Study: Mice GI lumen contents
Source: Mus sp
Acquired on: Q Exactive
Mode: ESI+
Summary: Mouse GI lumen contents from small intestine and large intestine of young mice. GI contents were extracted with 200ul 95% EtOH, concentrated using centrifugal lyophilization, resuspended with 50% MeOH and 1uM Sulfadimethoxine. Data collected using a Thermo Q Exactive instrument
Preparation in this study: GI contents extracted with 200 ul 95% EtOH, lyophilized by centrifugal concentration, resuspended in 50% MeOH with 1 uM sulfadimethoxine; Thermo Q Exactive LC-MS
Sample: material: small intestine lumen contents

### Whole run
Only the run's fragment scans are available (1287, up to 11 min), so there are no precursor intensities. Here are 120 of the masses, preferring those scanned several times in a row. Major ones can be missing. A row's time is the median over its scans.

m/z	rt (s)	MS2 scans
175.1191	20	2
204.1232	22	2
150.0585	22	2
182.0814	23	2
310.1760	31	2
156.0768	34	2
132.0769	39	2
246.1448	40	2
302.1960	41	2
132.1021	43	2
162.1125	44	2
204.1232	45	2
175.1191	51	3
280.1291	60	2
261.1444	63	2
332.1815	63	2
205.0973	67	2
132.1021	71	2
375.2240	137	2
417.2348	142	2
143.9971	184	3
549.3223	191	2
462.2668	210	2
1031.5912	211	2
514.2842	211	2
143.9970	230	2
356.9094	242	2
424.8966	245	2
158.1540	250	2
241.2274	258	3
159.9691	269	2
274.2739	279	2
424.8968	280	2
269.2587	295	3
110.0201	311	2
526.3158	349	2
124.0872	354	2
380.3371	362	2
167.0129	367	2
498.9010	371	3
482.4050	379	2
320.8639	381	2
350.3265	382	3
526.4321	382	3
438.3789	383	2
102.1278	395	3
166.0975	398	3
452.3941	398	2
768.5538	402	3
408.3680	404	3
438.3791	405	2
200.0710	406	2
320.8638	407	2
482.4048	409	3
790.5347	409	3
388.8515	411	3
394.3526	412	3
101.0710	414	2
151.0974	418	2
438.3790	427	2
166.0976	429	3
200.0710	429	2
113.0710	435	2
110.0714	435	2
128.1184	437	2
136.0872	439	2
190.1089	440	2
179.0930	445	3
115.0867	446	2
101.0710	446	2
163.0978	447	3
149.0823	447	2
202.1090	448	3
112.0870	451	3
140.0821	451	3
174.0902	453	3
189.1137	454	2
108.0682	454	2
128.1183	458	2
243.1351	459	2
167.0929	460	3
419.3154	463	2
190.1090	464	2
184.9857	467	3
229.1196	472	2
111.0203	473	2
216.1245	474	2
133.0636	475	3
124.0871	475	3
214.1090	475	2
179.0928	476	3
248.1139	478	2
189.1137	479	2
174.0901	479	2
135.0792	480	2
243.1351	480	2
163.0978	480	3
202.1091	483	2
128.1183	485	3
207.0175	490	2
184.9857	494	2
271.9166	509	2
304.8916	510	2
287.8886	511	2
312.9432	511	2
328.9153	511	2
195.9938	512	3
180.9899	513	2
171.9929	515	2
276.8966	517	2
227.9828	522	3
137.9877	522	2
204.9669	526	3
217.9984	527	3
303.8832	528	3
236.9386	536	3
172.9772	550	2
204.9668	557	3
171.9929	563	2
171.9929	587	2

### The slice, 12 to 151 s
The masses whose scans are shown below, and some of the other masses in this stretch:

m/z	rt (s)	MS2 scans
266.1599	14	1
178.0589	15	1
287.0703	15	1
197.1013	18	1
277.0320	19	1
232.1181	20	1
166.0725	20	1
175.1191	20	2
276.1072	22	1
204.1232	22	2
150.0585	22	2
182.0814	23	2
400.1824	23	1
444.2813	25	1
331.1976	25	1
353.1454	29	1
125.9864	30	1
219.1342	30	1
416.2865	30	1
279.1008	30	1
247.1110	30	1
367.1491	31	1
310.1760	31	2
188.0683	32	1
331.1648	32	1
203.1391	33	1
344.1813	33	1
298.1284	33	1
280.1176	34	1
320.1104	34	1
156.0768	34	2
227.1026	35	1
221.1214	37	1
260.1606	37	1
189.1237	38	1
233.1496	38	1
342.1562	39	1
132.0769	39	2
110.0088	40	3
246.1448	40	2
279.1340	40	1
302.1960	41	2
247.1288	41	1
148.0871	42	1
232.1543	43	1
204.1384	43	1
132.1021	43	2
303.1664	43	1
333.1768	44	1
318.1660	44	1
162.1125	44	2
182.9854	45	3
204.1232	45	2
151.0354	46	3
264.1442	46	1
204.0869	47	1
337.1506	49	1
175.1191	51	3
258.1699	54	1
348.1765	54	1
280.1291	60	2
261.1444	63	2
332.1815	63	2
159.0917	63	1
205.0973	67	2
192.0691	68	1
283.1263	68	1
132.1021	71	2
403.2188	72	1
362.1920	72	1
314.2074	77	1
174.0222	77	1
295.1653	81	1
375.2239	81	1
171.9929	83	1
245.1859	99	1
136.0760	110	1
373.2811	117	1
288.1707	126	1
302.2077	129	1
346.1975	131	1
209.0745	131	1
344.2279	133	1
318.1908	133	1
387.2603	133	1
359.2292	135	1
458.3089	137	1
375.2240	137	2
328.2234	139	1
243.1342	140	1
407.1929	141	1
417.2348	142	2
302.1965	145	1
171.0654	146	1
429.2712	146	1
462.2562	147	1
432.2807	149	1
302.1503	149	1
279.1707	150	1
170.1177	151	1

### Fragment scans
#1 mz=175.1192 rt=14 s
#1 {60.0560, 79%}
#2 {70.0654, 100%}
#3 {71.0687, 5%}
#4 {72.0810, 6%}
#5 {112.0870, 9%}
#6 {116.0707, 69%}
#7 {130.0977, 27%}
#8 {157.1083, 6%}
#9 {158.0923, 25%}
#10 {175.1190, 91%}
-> Arginine, C6H14N4O2, [M+H]+, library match (level 2). SMILES N=C(N)NCCCC(N)C(=O)O. Class: Organic acids and derivatives / Carboxylic acids and derivatives.
Annotated peaks:
m/z 175.1190 C6H15N4O2+ (precursor)
m/z 158.0923 C6H12N3O2+
m/z 157.1083 C6H13N4O+
m/z 130.0977 C5H12N3O+
m/z 116.0707 C5H10NO2+
m/z 112.0870 C5H10N3+
m/z 72.0810 C4H10N+
m/z 70.0654 C4H8N+

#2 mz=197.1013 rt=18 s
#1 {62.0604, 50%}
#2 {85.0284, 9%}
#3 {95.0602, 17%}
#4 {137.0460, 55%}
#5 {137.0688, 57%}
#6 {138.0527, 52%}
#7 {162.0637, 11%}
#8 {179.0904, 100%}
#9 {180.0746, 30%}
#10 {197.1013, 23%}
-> Elutes with scan 1, and together they fit one molecule, C6H14N4O2, as [M+H]+ there and [M+Na]+ here. That would make the ion C6H14N4NaO2+.
Ranked candidates for C6H14N4O2 [M+Na]+:
Arginine, NC(N)=NCCCC(N)C(=O)O 0.23
not listed 0.77
Annotated peaks:
m/z 197.1013 C6H14N4NaO2+ (precursor)
m/z 180.0746 C6H11N3NaO2+
m/z 179.0904 C6H12N4NaO+
m/z 138.0527 C5H9NNaO2+
m/z 137.0688 C5H10N2NaO+
m/z 95.0602 C5H7N2+
m/z 85.0284 C4H5O2+
m/z 62.0604 C2H8NO+

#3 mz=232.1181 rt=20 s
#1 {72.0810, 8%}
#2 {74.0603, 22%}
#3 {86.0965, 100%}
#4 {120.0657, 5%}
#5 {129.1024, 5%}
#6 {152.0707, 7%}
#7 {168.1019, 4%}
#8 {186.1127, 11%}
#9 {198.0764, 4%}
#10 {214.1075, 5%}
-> Ion formula C10H18NO5+; adduct and structure open. (p = 1.00). Likely class: Carboxylic acids and derivatives.
Annotated peaks:
m/z 214.1075 C10H16NO4+
m/z 198.0764 C9H12NO4+
m/z 186.1127 C9H16NO3+
m/z 168.1019 C9H14NO2+
m/z 152.0707 C8H10NO2+
m/z 120.0657 C4H10NO3+
m/z 86.0965 C5H12N+
m/z 74.0603 C3H8NO+
m/z 72.0810 C4H10N+

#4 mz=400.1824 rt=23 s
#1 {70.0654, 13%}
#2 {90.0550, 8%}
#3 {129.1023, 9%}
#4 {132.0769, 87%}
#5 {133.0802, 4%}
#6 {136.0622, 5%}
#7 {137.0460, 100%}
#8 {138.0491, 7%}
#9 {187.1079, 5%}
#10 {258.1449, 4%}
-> Low-mass fragments fit 137.0460 C5H5N4O+, 129.1023 C6H13N2O+, 90.0550 C3H8NO2+, 70.0654 C4H8N+. Candidate ion formulas, none certain: C16H26N5O7+ 0.34.

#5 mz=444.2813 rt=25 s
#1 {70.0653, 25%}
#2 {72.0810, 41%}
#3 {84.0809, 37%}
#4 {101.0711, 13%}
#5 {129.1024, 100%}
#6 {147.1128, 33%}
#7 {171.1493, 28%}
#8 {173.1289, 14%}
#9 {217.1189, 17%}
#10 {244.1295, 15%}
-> Likely formula C20H37N5O6 ([M+H]+, ion C20H38N5O6+). (p = 0.93).
Annotated peaks:
m/z 244.1295 C10H18N3O4+
m/z 217.1189 C9H17N2O4+
m/z 173.1289 C8H17N2O2+
m/z 171.1493 C9H19N2O+
m/z 147.1128 C6H15N2O2+
m/z 129.1024 C6H13N2O+
m/z 101.0711 C4H9N2O+
m/z 84.0809 C5H10N+
m/z 72.0810 C4H10N+
m/z 70.0653 C4H8N+

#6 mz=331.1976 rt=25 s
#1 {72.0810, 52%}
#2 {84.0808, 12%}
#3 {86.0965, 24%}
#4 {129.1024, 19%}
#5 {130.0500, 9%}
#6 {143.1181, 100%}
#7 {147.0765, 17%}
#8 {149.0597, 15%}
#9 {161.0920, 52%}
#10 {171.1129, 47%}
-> Likely formula C14H26N4O5 ([M+H]+, ion C14H27N4O5+). (p = 0.98). Likely class: Polypeptides.
Annotated peaks:
m/z 171.1129 C8H15N2O2+
m/z 161.0920 C6H13N2O3+
m/z 149.0597 C9H9O2+
m/z 147.0765 C5H11N2O3+
m/z 143.1181 C7H15N2O+
m/z 130.0500 C5H8NO3+
m/z 129.1024 C6H13N2O+
m/z 86.0965 C5H12N+
m/z 84.0808 C5H10N+
m/z 72.0810 C4H10N+

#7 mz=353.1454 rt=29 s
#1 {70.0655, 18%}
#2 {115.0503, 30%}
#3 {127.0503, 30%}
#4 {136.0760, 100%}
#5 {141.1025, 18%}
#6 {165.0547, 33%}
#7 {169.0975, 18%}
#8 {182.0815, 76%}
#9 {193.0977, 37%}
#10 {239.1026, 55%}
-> [M+H]+ of C15H20N4O6; probably NCC(=O)NCC(=O)NCC(=O)NC(Cc1ccc(O)cc1)C(=O)O or a near isomer. (p = 0.70). Likely class: Polypeptides.
Annotated peaks:
m/z 239.1026 C11H15N2O4+
m/z 193.0977 C10H13N2O2+
m/z 182.0815 C9H12NO3+
m/z 169.0975 C8H13N2O2+
m/z 165.0547 C9H9O3+
m/z 141.1025 C7H13N2O+
m/z 136.0760 C8H10NO+
m/z 127.0503 C5H7N2O2+
m/z 115.0503 C4H7N2O2+
m/z 70.0655 C4H8N+

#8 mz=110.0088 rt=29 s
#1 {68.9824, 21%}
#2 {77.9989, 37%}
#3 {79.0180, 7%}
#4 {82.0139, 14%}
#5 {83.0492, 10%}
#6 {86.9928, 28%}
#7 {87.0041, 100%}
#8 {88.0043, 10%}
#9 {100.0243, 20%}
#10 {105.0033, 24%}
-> Probably not a sample metabolite as such: magnesium adduct ion, MgC3H4NO2+. (p = 0.94)

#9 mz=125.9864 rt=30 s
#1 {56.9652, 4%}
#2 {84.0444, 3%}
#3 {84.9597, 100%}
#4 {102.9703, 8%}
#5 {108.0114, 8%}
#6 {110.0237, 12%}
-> Probably not a sample metabolite as such: calcium adduct ion, CaC3H4NO2+. (p = 0.65)

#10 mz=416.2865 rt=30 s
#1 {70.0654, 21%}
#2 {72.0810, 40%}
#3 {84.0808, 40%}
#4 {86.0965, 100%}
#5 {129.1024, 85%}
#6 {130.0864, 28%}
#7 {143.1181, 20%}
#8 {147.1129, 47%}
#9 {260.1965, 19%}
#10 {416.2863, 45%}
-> Likely formula C19H37N5O5 ([M+H]+, ion C19H38N5O5+). (p = 0.96). Likely class: Polypeptides.
Annotated peaks:
m/z 416.2863 C19H38N5O5+ (precursor)
m/z 260.1965 C12H26N3O3+
m/z 147.1129 C6H15N2O2+
m/z 143.1181 C7H15N2O+
m/z 130.0864 C6H12NO2+
m/z 129.1024 C6H13N2O+
m/z 86.0965 C5H12N+
m/z 84.0808 C5H10N+
m/z 72.0810 C4H10N+
m/z 70.0654 C4H8N+

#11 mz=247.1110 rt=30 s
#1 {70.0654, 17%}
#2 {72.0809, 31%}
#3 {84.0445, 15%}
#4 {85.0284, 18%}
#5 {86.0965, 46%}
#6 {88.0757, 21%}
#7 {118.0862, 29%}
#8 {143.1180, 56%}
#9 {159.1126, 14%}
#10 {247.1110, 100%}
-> Best ion formula, uncertain: C10H19N2O3S+. (p = 0.81). Likely class: Carboxylic acids and derivatives. A better scan would help confirm this.
Ranked candidates for C10H18N2O3S [M+H]+:
Prolyl-Methionine, CSCCC(NC(=O)C1CCCN1)C(=O)O 0.31
not listed 0.69
Annotated peaks:
m/z 247.1110 C10H19N2O3S+ (precursor)
m/z 159.1126 C7H15N2O2+
m/z 143.1180 C7H15N2O+
m/z 118.0862 C5H12NO2+
m/z 88.0757 C4H10NO+
m/z 86.0965 C5H12N+
m/z 85.0284 C4H5O2+
m/z 84.0445 C4H6NO+
m/z 72.0809 C4H10N+
m/z 70.0654 C4H8N+

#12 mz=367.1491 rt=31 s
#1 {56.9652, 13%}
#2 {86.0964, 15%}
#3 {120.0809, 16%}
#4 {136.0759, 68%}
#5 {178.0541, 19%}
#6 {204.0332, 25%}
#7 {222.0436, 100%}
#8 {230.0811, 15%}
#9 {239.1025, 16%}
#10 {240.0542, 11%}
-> Low-mass fragments fit 136.0759 C8H10NO+, 120.0809 C8H10N+, 86.0964 C5H12N+. Often a marker: 136.0759 (tyrosine immonium), 120.0809 (phenylalanine immonium); isomers are possible.

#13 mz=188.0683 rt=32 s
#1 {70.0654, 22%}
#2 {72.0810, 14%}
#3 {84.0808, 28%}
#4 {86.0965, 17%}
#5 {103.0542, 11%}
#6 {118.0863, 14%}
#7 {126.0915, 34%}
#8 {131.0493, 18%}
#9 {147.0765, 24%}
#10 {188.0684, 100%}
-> Best ion formula, uncertain: C9H11NNaO2+. Possibly formed in the source.

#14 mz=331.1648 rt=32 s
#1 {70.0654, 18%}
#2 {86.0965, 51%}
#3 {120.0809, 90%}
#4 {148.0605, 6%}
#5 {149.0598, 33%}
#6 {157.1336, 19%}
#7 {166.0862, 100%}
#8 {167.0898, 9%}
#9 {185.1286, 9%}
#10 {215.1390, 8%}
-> Best ion formula, uncertain: C18H23N2O4+. (p = 0.68). Likely class: Carboxylic acids and derivatives.
Annotated peaks:
m/z 215.1390 C10H19N2O3+
m/z 185.1286 C9H17N2O2+
m/z 166.0862 C9H12NO2+
m/z 157.1336 C8H17N2O+
m/z 149.0598 C9H9O2+
m/z 148.0605 C5H10NO4+
m/z 120.0809 C8H10N+
m/z 86.0965 C5H12N+
m/z 70.0654 C4H8N+

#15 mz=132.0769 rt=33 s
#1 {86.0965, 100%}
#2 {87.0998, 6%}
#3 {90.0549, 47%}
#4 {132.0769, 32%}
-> Ion formula C4H10N3O2+; adduct and structure open. Much of the strong signal is not assigned to this ion.

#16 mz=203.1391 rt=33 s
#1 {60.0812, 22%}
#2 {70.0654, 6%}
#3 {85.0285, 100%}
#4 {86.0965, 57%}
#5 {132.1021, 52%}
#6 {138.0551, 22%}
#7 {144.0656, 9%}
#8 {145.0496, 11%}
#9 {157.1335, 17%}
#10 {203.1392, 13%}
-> [M+H]+ of C9H18N2O3; a weak lead is Ala-Leu, CC(C)CC(NC(=O)C(C)N)C(=O)O or something close to it. (p = 0.62). Likely class: Carboxylic acids and derivatives.
Annotated peaks:
m/z 203.1392 C9H19N2O3+ (precursor)
m/z 157.1335 C8H17N2O+
m/z 144.0656 C6H10NO3+
m/z 132.1021 C6H14NO2+
m/z 86.0965 C5H12N+
m/z 85.0285 C4H5O2+
m/z 70.0654 C4H8N+
m/z 60.0812 C3H10N+

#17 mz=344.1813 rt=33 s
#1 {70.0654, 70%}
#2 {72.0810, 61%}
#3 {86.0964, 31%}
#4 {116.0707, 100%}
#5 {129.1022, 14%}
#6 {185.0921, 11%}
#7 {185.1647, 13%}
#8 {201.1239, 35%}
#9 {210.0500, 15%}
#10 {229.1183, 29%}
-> Likely formula C15H25N3O6 ([M+H]+, ion C15H26N3O6+). (p = 0.94). Likely class: Carboxylic acids and derivatives.
Ranked candidates for C15H25N3O6 [M+H]+:
Val-Glu-Pro, CC(C)C(N)C(=O)NC(CCC(=O)O)C(=O)N1CCCC1C(=O)O 0.38
Glu-Val-Pro, CC(C)C(NC(=O)C(N)CCC(=O)O)C(=O)N1CCCC1C(=O)O 0.11
not listed 0.51
Annotated peaks:
m/z 229.1183 C10H17N2O4+
m/z 201.1239 C9H17N2O3+
m/z 185.1647 C10H21N2O+
m/z 185.0921 C8H13N2O3+
m/z 129.1022 C6H13N2O+
m/z 116.0707 C5H10NO2+
m/z 86.0964 C5H12N+
m/z 72.0810 C4H10N+
m/z 70.0654 C4H8N+

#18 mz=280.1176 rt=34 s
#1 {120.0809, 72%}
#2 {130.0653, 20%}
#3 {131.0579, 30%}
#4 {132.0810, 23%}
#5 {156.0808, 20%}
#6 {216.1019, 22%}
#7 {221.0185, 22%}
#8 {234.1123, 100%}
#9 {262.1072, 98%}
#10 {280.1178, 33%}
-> Ion formula C14H18NO5+; adduct and structure open. (p = 0.99). Likely class: Carboxylic acids and derivatives.
Annotated peaks:
m/z 280.1178 C14H18NO5+ (precursor)
m/z 262.1072 C14H16NO4+
m/z 234.1123 C13H16NO3+
m/z 216.1019 C13H14NO2+
m/z 156.0808 C11H10N+
m/z 132.0810 C9H10N+
m/z 130.0653 C9H8N+
m/z 120.0809 C8H10N+

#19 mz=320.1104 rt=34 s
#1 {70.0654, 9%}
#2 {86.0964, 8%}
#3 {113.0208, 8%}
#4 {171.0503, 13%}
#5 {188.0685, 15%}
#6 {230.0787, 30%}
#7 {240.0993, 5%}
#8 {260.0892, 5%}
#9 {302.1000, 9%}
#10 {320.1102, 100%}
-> Tentatively O=C(O)C(Cc1ccccc1)NCC(=O)C(O)C(O)CO (C14H19NO6, [M+Na]+). (p = 0.66). Likely class: Carboxylic acids and derivatives.
Ranked candidates for C14H19NO6 [M+Na]+:
O=C(O)C(Cc1ccccc1)NCC(=O)C(O)C(O)CO 0.66
O=C(O)C(Cc1ccccc1)NC1OC(CO)C(O)C1O 0.03
O=C(O)C(Cc1ccccc1)NCC1(O)OCC(O)C1O 0.03
not listed 0.28
Annotated peaks:
m/z 320.1102 C14H19NNaO6+ (precursor)
m/z 302.1000 C14H17NNaO5+
m/z 260.0892 C12H15NNaO4+
m/z 240.0993 C13H15NNaO2+
m/z 230.0787 C11H13NNaO3+
m/z 188.0685 C9H11NNaO2+
m/z 113.0208 C3H6NaO3+
m/z 86.0964 C5H12N+
m/z 70.0654 C4H8N+

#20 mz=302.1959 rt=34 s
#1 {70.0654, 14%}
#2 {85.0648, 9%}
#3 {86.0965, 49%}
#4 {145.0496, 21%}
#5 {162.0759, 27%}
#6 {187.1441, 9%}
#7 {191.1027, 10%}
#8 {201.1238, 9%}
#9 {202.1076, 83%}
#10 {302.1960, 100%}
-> Best ion formula, uncertain: C15H28NO5+. (p = 0.61).
Ranked candidates for C15H27NO5 [M+H]+:
CC1(C)CC(O)CC(C)(C)N1CCOC(=O)CCC(=O)O 0.20
CC1(C)CC(O)CC(C)(C)N1C(CCCC(=O)O)C(=O)O (in silico) 0.09
CC1(C)CC(O)CC(C)(C)N1CCOC(=O)CCOC=O 0.04
not listed 0.67
Annotated peaks:
m/z 302.1960 C15H28NO5+ (precursor)
m/z 202.1076 C9H16NO4+
m/z 162.0759 C6H12NO4+
m/z 145.0496 C6H9O4+
m/z 86.0965 C5H12N+
m/z 85.0648 C5H9O+
m/z 70.0654 C4H8N+

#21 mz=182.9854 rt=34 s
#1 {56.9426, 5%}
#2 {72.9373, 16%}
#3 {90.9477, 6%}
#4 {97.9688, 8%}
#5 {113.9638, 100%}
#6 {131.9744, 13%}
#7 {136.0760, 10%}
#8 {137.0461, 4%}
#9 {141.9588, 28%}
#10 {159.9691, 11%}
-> Likely inorganic or metal-containing ion. (p = 0.80)

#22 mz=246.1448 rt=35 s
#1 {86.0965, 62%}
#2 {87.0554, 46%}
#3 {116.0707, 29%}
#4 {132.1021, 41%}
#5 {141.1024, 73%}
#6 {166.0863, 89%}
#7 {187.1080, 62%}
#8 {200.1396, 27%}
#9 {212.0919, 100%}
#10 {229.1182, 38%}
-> Ion formula C10H20N3O4+; adduct and structure open. (p = 1.00). Likely class: Carboxylic acids and derivatives.
Annotated peaks:
m/z 229.1182 C10H17N2O4+
m/z 200.1396 C9H18N3O2+
m/z 187.1080 C8H15N2O3+
m/z 166.0863 C9H12NO2+
m/z 141.1024 C7H13N2O+
m/z 132.1021 C6H14NO2+
m/z 116.0707 C5H10NO2+
m/z 87.0554 C3H7N2O+
m/z 86.0965 C5H12N+

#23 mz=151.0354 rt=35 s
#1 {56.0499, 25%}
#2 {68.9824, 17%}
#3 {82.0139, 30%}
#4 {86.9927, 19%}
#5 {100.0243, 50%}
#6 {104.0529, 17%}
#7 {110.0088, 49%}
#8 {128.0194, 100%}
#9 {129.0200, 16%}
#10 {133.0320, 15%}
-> Probably not a sample metabolite as such: magnesium adduct ion, MgC5H7N2O2+. A better scan would help confirm this. (p = 0.77)

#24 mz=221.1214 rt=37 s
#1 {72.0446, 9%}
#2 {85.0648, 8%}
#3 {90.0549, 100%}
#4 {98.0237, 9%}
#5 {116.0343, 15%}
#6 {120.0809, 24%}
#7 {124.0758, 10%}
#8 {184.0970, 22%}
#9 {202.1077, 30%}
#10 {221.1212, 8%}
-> [M+H]+ of C9H17NO5, probably pantothenic acid, CC(C)(CO)C(O)C(=O)NCCC(=O)O. The selected precursor is its M+1 isotope peak. (p = 0.81)

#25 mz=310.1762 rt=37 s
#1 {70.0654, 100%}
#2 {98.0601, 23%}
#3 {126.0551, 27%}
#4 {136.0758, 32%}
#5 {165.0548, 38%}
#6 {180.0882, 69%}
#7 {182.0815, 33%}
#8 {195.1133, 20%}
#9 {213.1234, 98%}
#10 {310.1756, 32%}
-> [M+H]+ of C15H23N3O4; a weak lead is Pro-Pro-Pro, O=C(O)C1CCCN1C(=O)C1CCCN1C(=O)C1CCCN1 or something close to it. (p = 0.67). Likely class: Polypeptides.
Annotated peaks:
m/z 310.1756 C15H24N3O4+ (precursor)
m/z 213.1234 C10H17N2O3+
m/z 195.1133 C10H15N2O2+
m/z 182.0815 C9H12NO3+
m/z 165.0548 C9H9O3+
m/z 136.0758 C8H10NO+
m/z 126.0551 C6H8NO2+
m/z 98.0601 C5H8NO+
m/z 70.0654 C4H8N+

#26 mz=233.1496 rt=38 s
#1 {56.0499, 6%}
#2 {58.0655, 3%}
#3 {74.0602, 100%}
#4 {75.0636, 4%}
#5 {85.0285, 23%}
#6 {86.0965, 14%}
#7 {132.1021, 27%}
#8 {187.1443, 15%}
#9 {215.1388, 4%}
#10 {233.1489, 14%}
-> Likely formula C10H20N2O4 ([M+H]+, ion C10H21N2O4+). (p = 0.97). Likely class: Carboxylic acids and derivatives.
Annotated peaks:
m/z 233.1489 C10H21N2O4+ (precursor)
m/z 215.1388 C10H19N2O3+
m/z 187.1443 C9H19N2O2+
m/z 132.1021 C6H14NO2+
m/z 86.0965 C5H12N+
m/z 85.0285 C4H5O2+
m/z 74.0602 C3H8NO+
m/z 56.0499 C3H6N+

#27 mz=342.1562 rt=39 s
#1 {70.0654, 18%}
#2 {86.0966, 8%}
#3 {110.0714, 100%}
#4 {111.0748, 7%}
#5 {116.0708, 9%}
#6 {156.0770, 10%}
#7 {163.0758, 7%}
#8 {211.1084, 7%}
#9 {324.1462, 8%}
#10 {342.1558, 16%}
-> Ion formula C17H20N5O3+; adduct and structure open. (p = 1.00). Likely class: Carboxylic acids and derivatives.
Annotated peaks:
m/z 342.1558 C17H20N5O3+ (precursor)
m/z 324.1462 C17H18N5O2+
m/z 211.1084 C10H15N2O3+
m/z 163.0758 C10H11O2+
m/z 156.0770 C6H10N3O2+
m/z 116.0708 C5H10NO2+
m/z 110.0714 C5H8N3+
m/z 86.0966 C5H12N+
m/z 70.0654 C4H8N+

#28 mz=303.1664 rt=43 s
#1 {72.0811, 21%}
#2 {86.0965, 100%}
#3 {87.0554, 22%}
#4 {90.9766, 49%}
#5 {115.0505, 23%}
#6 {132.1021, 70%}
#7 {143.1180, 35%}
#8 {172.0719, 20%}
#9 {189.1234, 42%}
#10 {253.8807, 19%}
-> Likely formula C12H22N4O5 ([M+H]+, ion C12H23N4O5+). (p = 0.95).
Annotated peaks:
m/z 189.1234 C8H17N2O3+
m/z 172.0719 C6H10N3O3+
m/z 143.1180 C7H15N2O+
m/z 132.1021 C6H14NO2+
m/z 115.0505 C4H7N2O2+
m/z 87.0554 C3H7N2O+
m/z 86.0965 C5H12N+
m/z 72.0811 C4H10N+

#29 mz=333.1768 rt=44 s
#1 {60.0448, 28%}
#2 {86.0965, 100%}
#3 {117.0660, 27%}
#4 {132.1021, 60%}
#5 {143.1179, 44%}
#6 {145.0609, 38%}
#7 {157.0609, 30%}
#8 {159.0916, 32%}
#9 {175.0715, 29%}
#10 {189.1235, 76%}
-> Likely formula C13H24N4O6 ([M+H]+, ion C13H25N4O6+). (p = 0.97). Likely class: Polypeptides.
Ranked candidates for C13H24N4O6 [M+H]+:
Gly-Ser-Gly-Leu, CC(C)CC(NC(=O)CNC(=O)C(CO)NC(=O)CN)C(=O)O 0.11
CC(C)CC(NC(=O)CNC(=O)CNC(=O)C(N)CO)C(=O)O (in silico) 0.11
CCC(C)C(NC(=O)CNC(=O)CNC(=O)C(N)CO)C(=O)O (in silico) 0.06
not listed 0.72
Annotated peaks:
m/z 189.1235 C8H17N2O3+
m/z 175.0715 C6H11N2O4+
m/z 159.0916 C10H11N2+
m/z 157.0609 C6H9N2O3+
m/z 145.0609 C5H9N2O3+
m/z 143.1179 C7H15N2O+
m/z 132.1021 C6H14NO2+
m/z 117.0660 C4H9N2O2+
m/z 86.0965 C5H12N+
m/z 60.0448 C2H6NO+

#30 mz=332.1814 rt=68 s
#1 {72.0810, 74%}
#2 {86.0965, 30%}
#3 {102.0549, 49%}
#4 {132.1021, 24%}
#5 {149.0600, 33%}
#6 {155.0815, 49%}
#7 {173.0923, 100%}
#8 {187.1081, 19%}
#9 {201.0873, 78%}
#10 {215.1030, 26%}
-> Likely formula C14H25N3O6 ([M+H]+, ion C14H26N3O6+). (p = 0.98).
Annotated peaks:
m/z 215.1030 C9H15N2O4+
m/z 201.0873 C8H13N2O4+
m/z 187.1081 C8H15N2O3+
m/z 173.0923 C7H13N2O3+
m/z 155.0815 C7H11N2O2+
m/z 149.0600 C9H9O2+
m/z 132.1021 C6H14NO2+
m/z 102.0549 C4H8NO2+
m/z 86.0965 C5H12N+
m/z 72.0810 C4H10N+

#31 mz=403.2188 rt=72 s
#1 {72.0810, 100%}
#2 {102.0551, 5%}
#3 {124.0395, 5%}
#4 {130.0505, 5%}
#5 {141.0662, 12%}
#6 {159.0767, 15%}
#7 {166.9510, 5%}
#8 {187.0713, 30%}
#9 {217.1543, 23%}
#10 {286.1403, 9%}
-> Likely formula C17H30N4O7 ([M+H]+, ion C17H31N4O7+). (p = 0.96). Likely class: Polypeptides.
Annotated peaks:
m/z 286.1403 C12H20N3O5+
m/z 217.1543 C10H21N2O3+
m/z 187.0713 C7H11N2O4+
m/z 159.0767 C6H11N2O3+
m/z 141.0662 C6H9N2O2+
m/z 130.0505 C5H8NO3+
m/z 124.0395 C6H6NO2+
m/z 102.0551 C4H8NO2+
m/z 72.0810 C4H10N+

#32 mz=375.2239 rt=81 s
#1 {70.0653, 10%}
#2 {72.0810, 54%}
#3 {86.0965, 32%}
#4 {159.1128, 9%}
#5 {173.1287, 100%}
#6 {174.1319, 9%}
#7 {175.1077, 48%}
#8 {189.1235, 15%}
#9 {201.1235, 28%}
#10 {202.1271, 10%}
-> Likely formula C16H30N4O6 ([M+H]+, ion C16H31N4O6+). (p = 0.96).
Ranked candidates for C16H30N4O6 [M+H]+:
CCC(C)C(NC(=O)C(N)CO)C(=O)NC(C(=O)NCC(=O)O)C(C)C (in silico) 0.07
CC(C)CC(NC(=O)C(N)CO)C(=O)NC(C(=O)NCC(=O)O)C(C)C (in silico) 0.05
not listed 0.88
Annotated peaks:
m/z 201.1235 C9H17N2O3+
m/z 189.1235 C8H17N2O3+
m/z 175.1077 C7H15N2O3+
m/z 173.1287 C8H17N2O2+
m/z 159.1128 C7H15N2O2+
m/z 86.0965 C5H12N+
m/z 72.0810 C4H10N+
m/z 70.0653 C4H8N+

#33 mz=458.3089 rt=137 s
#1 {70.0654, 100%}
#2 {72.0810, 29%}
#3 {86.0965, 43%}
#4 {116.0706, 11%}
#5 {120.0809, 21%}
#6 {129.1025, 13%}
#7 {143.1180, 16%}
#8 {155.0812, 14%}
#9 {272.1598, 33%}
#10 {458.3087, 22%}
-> Low-mass fragments fit 155.0812 C7H11N2O2+, 143.1180 C7H15N2O+, 129.1025 C6H13N2O+, 120.0809 C8H10N+, 116.0706 C5H10NO2+, 86.0965 C5H12N+, 72.0810 C4H10N+, 70.0654 C4H8N+. Often a marker: 120.0809 (phenylalanine immonium), 86.0965 (leucine or isoleucine immonium), 70.0654 (proline immonium); isomers are possible.

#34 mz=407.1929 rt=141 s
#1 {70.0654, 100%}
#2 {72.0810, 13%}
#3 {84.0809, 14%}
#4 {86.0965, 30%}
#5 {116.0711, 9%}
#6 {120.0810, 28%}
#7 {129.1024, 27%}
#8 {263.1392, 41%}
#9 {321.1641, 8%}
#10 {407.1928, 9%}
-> Likely formula C19H26N4O6 ([M+H]+, ion C19H27N4O6+). (p = 0.97). Likely class: Polypeptides.
Ranked candidates for C19H26N4O6 [M+H]+:
NC(CO)C(=O)NCC(=O)N1CCCC1C(=O)NC(Cc1ccccc1)C(=O)O (in silico) 0.15
not listed 0.85
Annotated peaks:
m/z 407.1928 C19H27N4O6+ (precursor)
m/z 263.1392 C14H19N2O3+
m/z 129.1024 C6H13N2O+
m/z 120.0810 C8H10N+
m/z 116.0711 C5H10NO2+
m/z 86.0965 C5H12N+
m/z 84.0809 C5H10N+
m/z 72.0810 C4H10N+
m/z 70.0654 C4H8N+

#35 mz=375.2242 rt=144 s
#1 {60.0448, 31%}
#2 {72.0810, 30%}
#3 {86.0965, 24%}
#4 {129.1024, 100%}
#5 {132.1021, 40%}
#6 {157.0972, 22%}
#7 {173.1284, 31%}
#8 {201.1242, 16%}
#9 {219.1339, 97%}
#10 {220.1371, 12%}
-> Likely formula C16H30N4O6 ([M+H]+, ion C16H31N4O6+). (p = 0.99). Likely class: Polypeptides.
Annotated peaks:
m/z 219.1339 C9H19N2O4+
m/z 201.1242 C9H17N2O3+
m/z 173.1284 C8H17N2O2+
m/z 157.0972 C7H13N2O2+
m/z 132.1021 C6H14NO2+
m/z 129.1024 C6H13N2O+
m/z 86.0965 C5H12N+
m/z 72.0810 C4H10N+
m/z 60.0448 C2H6NO+

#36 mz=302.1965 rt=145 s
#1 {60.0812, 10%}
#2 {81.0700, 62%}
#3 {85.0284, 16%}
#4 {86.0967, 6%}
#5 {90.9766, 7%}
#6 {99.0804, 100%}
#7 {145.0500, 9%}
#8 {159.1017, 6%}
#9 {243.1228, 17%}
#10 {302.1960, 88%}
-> Likely formula C15H27NO5 ([M+H]+, ion C15H28NO5+). (p = 0.92).
Ranked candidates for C15H27NO5 [M+H]+:
CC1CCCC(CC(=O)OC(CC(=O)[O-])C[N+](C)(C)C)O1 (in silico) 0.12
CCC1CCC(CC(=O)OC(CC(=O)[O-])C[N+](C)(C)C)O1 (in silico) 0.03
not listed 0.85
Annotated peaks:
m/z 302.1960 C15H28NO5+ (precursor)
m/z 243.1228 C12H19O5+
m/z 159.1017 C8H15O3+
m/z 145.0500 C6H9O4+
m/z 99.0804 C6H11O+
m/z 86.0967 C5H12N+
m/z 85.0284 C4H5O2+
m/z 81.0700 C6H9+
m/z 60.0812 C3H10N+

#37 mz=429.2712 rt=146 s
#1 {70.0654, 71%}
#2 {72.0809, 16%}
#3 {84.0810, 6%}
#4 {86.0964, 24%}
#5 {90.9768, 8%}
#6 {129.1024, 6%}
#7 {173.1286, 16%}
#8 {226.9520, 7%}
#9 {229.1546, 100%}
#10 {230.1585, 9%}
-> Likely formula C20H36N4O6 ([M+H]+, ion C20H37N4O6+). (p = 0.97).
Ranked candidates for C20H36N4O6 [M+H]+:
CCC(C)C(NC(=O)C1CCCN1C(=O)C(NC(=O)C(N)C(C)O)C(C)C)C(=O)O (in silico) 0.09
CC(C)CC(NC(=O)C1CCCN1C(=O)C(NC(=O)C(N)C(C)O)C(C)C)C(=O)O (in silico) 0.03
not listed 0.88
Annotated peaks:
m/z 229.1546 C11H21N2O3+
m/z 173.1286 C8H17N2O2+
m/z 129.1024 C6H13N2O+
m/z 86.0964 C5H12N+
m/z 84.0810 C5H10N+
m/z 72.0809 C4H10N+
m/z 70.0654 C4H8N+

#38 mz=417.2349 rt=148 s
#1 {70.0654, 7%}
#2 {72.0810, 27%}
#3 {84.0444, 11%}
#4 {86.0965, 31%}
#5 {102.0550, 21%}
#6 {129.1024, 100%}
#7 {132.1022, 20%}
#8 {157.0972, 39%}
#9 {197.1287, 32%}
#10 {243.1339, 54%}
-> Likely formula C18H32N4O7 ([M+H]+, ion C18H33N4O7+). (p = 0.99).
Ranked candidates for C18H32N4O7 [M+H]+:
CC(C)CC(NC(=O)C(CCC(=O)O)NC(=O)C(NC(=O)CN)C(C)C)C(=O)O (in silico) 0.09
CCC(C)C(NC(=O)C(CCC(=O)O)NC(=O)C(NC(=O)CN)C(C)C)C(=O)O (in silico) 0.03
not listed 0.88
Annotated peaks:
m/z 243.1339 C11H19N2O4+
m/z 197.1287 C10H17N2O2+
m/z 157.0972 C7H13N2O2+
m/z 132.1022 C6H14NO2+
m/z 129.1024 C6H13N2O+
m/z 102.0550 C4H8NO2+
m/z 86.0965 C5H12N+
m/z 84.0444 C4H6NO+
m/z 72.0810 C4H10N+
m/z 70.0654 C4H8N+

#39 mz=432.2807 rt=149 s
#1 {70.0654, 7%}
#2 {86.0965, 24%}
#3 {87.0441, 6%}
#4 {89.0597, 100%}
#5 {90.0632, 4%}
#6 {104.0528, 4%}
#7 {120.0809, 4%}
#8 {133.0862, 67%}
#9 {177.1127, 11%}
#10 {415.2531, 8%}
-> Ion formula C18H42NO10+; adduct and structure open. (p = 1.00). Likely class: Organooxygen compounds.
Annotated peaks:
m/z 415.2531 C18H39O10+
m/z 177.1127 C8H17O4+
m/z 133.0862 C6H13O3+
m/z 89.0597 C4H9O2+
m/z 87.0441 C4H7O2+

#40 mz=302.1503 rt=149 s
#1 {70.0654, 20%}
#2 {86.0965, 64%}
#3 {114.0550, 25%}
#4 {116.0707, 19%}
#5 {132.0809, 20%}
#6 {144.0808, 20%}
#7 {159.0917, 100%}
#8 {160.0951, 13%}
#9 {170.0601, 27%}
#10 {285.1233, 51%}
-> C16H19N3O3, [M+H]+: trp-pro or an isomer (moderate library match). NC(Cc1c[nH]c2ccccc12)C(=O)N1CCCC1C(=O)O. (Organic acids and derivatives > Carboxylic acids and derivatives).
Annotated peaks:
m/z 285.1233 C16H17N2O3+
m/z 170.0601 C11H8NO+
m/z 159.0917 C10H11N2+
m/z 144.0808 C10H10N+
m/z 132.0809 C9H10N+

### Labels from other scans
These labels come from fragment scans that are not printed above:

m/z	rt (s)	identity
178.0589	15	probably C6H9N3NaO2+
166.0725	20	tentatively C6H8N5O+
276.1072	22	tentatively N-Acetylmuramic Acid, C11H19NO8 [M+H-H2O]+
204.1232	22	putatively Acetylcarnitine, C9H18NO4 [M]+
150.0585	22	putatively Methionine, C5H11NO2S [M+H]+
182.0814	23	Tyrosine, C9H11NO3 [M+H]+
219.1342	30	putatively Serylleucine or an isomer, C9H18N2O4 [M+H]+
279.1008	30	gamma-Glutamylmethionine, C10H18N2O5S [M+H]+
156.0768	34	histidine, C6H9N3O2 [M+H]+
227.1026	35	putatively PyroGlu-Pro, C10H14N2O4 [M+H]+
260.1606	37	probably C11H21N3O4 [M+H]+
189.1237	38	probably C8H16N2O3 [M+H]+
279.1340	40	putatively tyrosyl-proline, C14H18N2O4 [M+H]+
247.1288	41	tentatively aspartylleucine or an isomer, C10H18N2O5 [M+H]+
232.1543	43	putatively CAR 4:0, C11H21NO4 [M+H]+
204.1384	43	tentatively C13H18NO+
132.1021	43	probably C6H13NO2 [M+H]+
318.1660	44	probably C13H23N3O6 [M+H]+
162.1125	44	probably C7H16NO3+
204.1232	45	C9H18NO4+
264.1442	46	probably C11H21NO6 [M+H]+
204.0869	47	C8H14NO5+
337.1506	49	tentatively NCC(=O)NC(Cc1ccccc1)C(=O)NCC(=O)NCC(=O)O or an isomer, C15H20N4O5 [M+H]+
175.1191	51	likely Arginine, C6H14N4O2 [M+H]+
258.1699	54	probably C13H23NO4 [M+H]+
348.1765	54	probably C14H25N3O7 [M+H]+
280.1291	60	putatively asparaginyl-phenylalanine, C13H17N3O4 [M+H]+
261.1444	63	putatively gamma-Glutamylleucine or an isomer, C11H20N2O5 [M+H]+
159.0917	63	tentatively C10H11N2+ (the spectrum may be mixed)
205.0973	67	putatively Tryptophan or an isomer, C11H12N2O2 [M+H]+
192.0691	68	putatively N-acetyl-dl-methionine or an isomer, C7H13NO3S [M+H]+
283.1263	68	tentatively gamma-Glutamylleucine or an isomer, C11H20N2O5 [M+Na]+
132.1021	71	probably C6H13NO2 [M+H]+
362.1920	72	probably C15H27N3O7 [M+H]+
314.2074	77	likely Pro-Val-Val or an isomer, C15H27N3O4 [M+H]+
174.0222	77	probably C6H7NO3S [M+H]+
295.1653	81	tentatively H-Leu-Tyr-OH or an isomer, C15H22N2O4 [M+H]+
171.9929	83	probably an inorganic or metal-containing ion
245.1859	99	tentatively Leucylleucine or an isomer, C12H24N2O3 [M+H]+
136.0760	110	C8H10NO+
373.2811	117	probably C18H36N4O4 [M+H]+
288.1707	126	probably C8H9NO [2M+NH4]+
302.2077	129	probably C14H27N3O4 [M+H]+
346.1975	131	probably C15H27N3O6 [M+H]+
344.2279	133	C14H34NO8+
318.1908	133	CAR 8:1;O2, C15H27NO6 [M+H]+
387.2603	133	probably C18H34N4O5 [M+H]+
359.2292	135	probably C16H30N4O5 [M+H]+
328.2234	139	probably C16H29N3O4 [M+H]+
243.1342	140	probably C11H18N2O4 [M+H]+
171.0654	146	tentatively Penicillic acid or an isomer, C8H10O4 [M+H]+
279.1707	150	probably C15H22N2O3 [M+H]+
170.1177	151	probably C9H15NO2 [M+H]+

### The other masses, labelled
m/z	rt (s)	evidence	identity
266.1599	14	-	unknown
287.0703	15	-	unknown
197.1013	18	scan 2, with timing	probably [M+Na]+ of the molecule that gives 175.1191 (putatively Arginine)
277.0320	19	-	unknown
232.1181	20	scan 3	C10H18NO5+
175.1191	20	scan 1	putatively Arginine, C6H14N4O2 [M+H]+
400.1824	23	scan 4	unknown
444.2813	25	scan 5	probably C20H37N5O6 [M+H]+
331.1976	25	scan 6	probably C14H26N4O5 [M+H]+
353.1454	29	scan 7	likely NCC(=O)NCC(=O)NCC(=O)NC(Cc1ccc(O)cc1)C(=O)O or an isomer, C15H20N4O6 [M+H]+
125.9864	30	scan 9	probably a calcium adduct ion
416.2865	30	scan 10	probably C19H37N5O5 [M+H]+
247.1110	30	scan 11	tentatively C10H19N2O3S+
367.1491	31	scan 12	unknown
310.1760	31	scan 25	tentatively Pro-Pro-Pro or an isomer, C15H23N3O4 [M+H]+
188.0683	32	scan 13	tentatively C9H11NNaO2+
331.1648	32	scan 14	tentatively C18H23N2O4+
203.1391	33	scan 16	tentatively Ala-Leu or an isomer, C9H18N2O3 [M+H]+
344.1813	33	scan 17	probably C15H25N3O6 [M+H]+
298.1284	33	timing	probably [M+H]+ of the molecule that gives 320.1104 (tentatively O=C(O)C(Cc1ccccc1)NCC(=O)C(O)C(O)CO)
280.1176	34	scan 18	C14H18NO5+
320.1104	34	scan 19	tentatively O=C(O)C(Cc1ccccc1)NCC(=O)C(O)C(O)CO, C14H19NO6 [M+Na]+
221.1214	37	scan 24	perhaps an isotope peak of C9H18NO5+
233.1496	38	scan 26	probably C10H20N2O4 [M+H]+
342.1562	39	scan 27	C17H20N5O3+
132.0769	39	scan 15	probably C4H10N3O2+ (the spectrum may be mixed)
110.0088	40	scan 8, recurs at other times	probably a magnesium adduct ion (perhaps background, or a peak's tail)
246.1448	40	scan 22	C10H20N3O4+
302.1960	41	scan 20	tentatively C15H28NO5+
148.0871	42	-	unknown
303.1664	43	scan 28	probably C12H22N4O5 [M+H]+
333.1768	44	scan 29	probably C13H24N4O6 [M+H]+
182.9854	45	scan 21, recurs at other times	probably an inorganic or metal-containing ion (perhaps background, or a peak's tail)
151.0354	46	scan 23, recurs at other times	probably a magnesium adduct ion (perhaps background, or a peak's tail)
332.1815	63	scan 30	probably C14H25N3O6 [M+H]+
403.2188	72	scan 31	probably C17H30N4O7 [M+H]+
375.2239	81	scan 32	probably C16H30N4O6 [M+H]+
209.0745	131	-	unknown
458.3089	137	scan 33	unknown
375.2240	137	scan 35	probably C16H30N4O6 [M+H]+
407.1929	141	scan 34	probably C19H26N4O6 [M+H]+
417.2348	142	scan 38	probably C18H32N4O7 [M+H]+
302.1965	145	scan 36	probably C15H27NO5 [M+H]+
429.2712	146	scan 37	probably C20H36N4O6 [M+H]+
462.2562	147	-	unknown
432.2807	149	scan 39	C18H42NO10+
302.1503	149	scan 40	tentatively trp-pro or an isomer, C16H19N3O3 [M+H]+

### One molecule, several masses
- At 20 s, 2 masses probably come from one molecule, putatively Arginine (C6H14N4O2): 175.1191 [M+H]+ and 197.1013 [M+Na]+.
- At 34 s, 2 masses probably come from one molecule, tentatively O=C(O)C(Cc1ccccc1)NCC(=O)C(O)C(O)CO (C14H19NO6): 320.1104 [M+Na]+ and 298.1284 [M+H]+.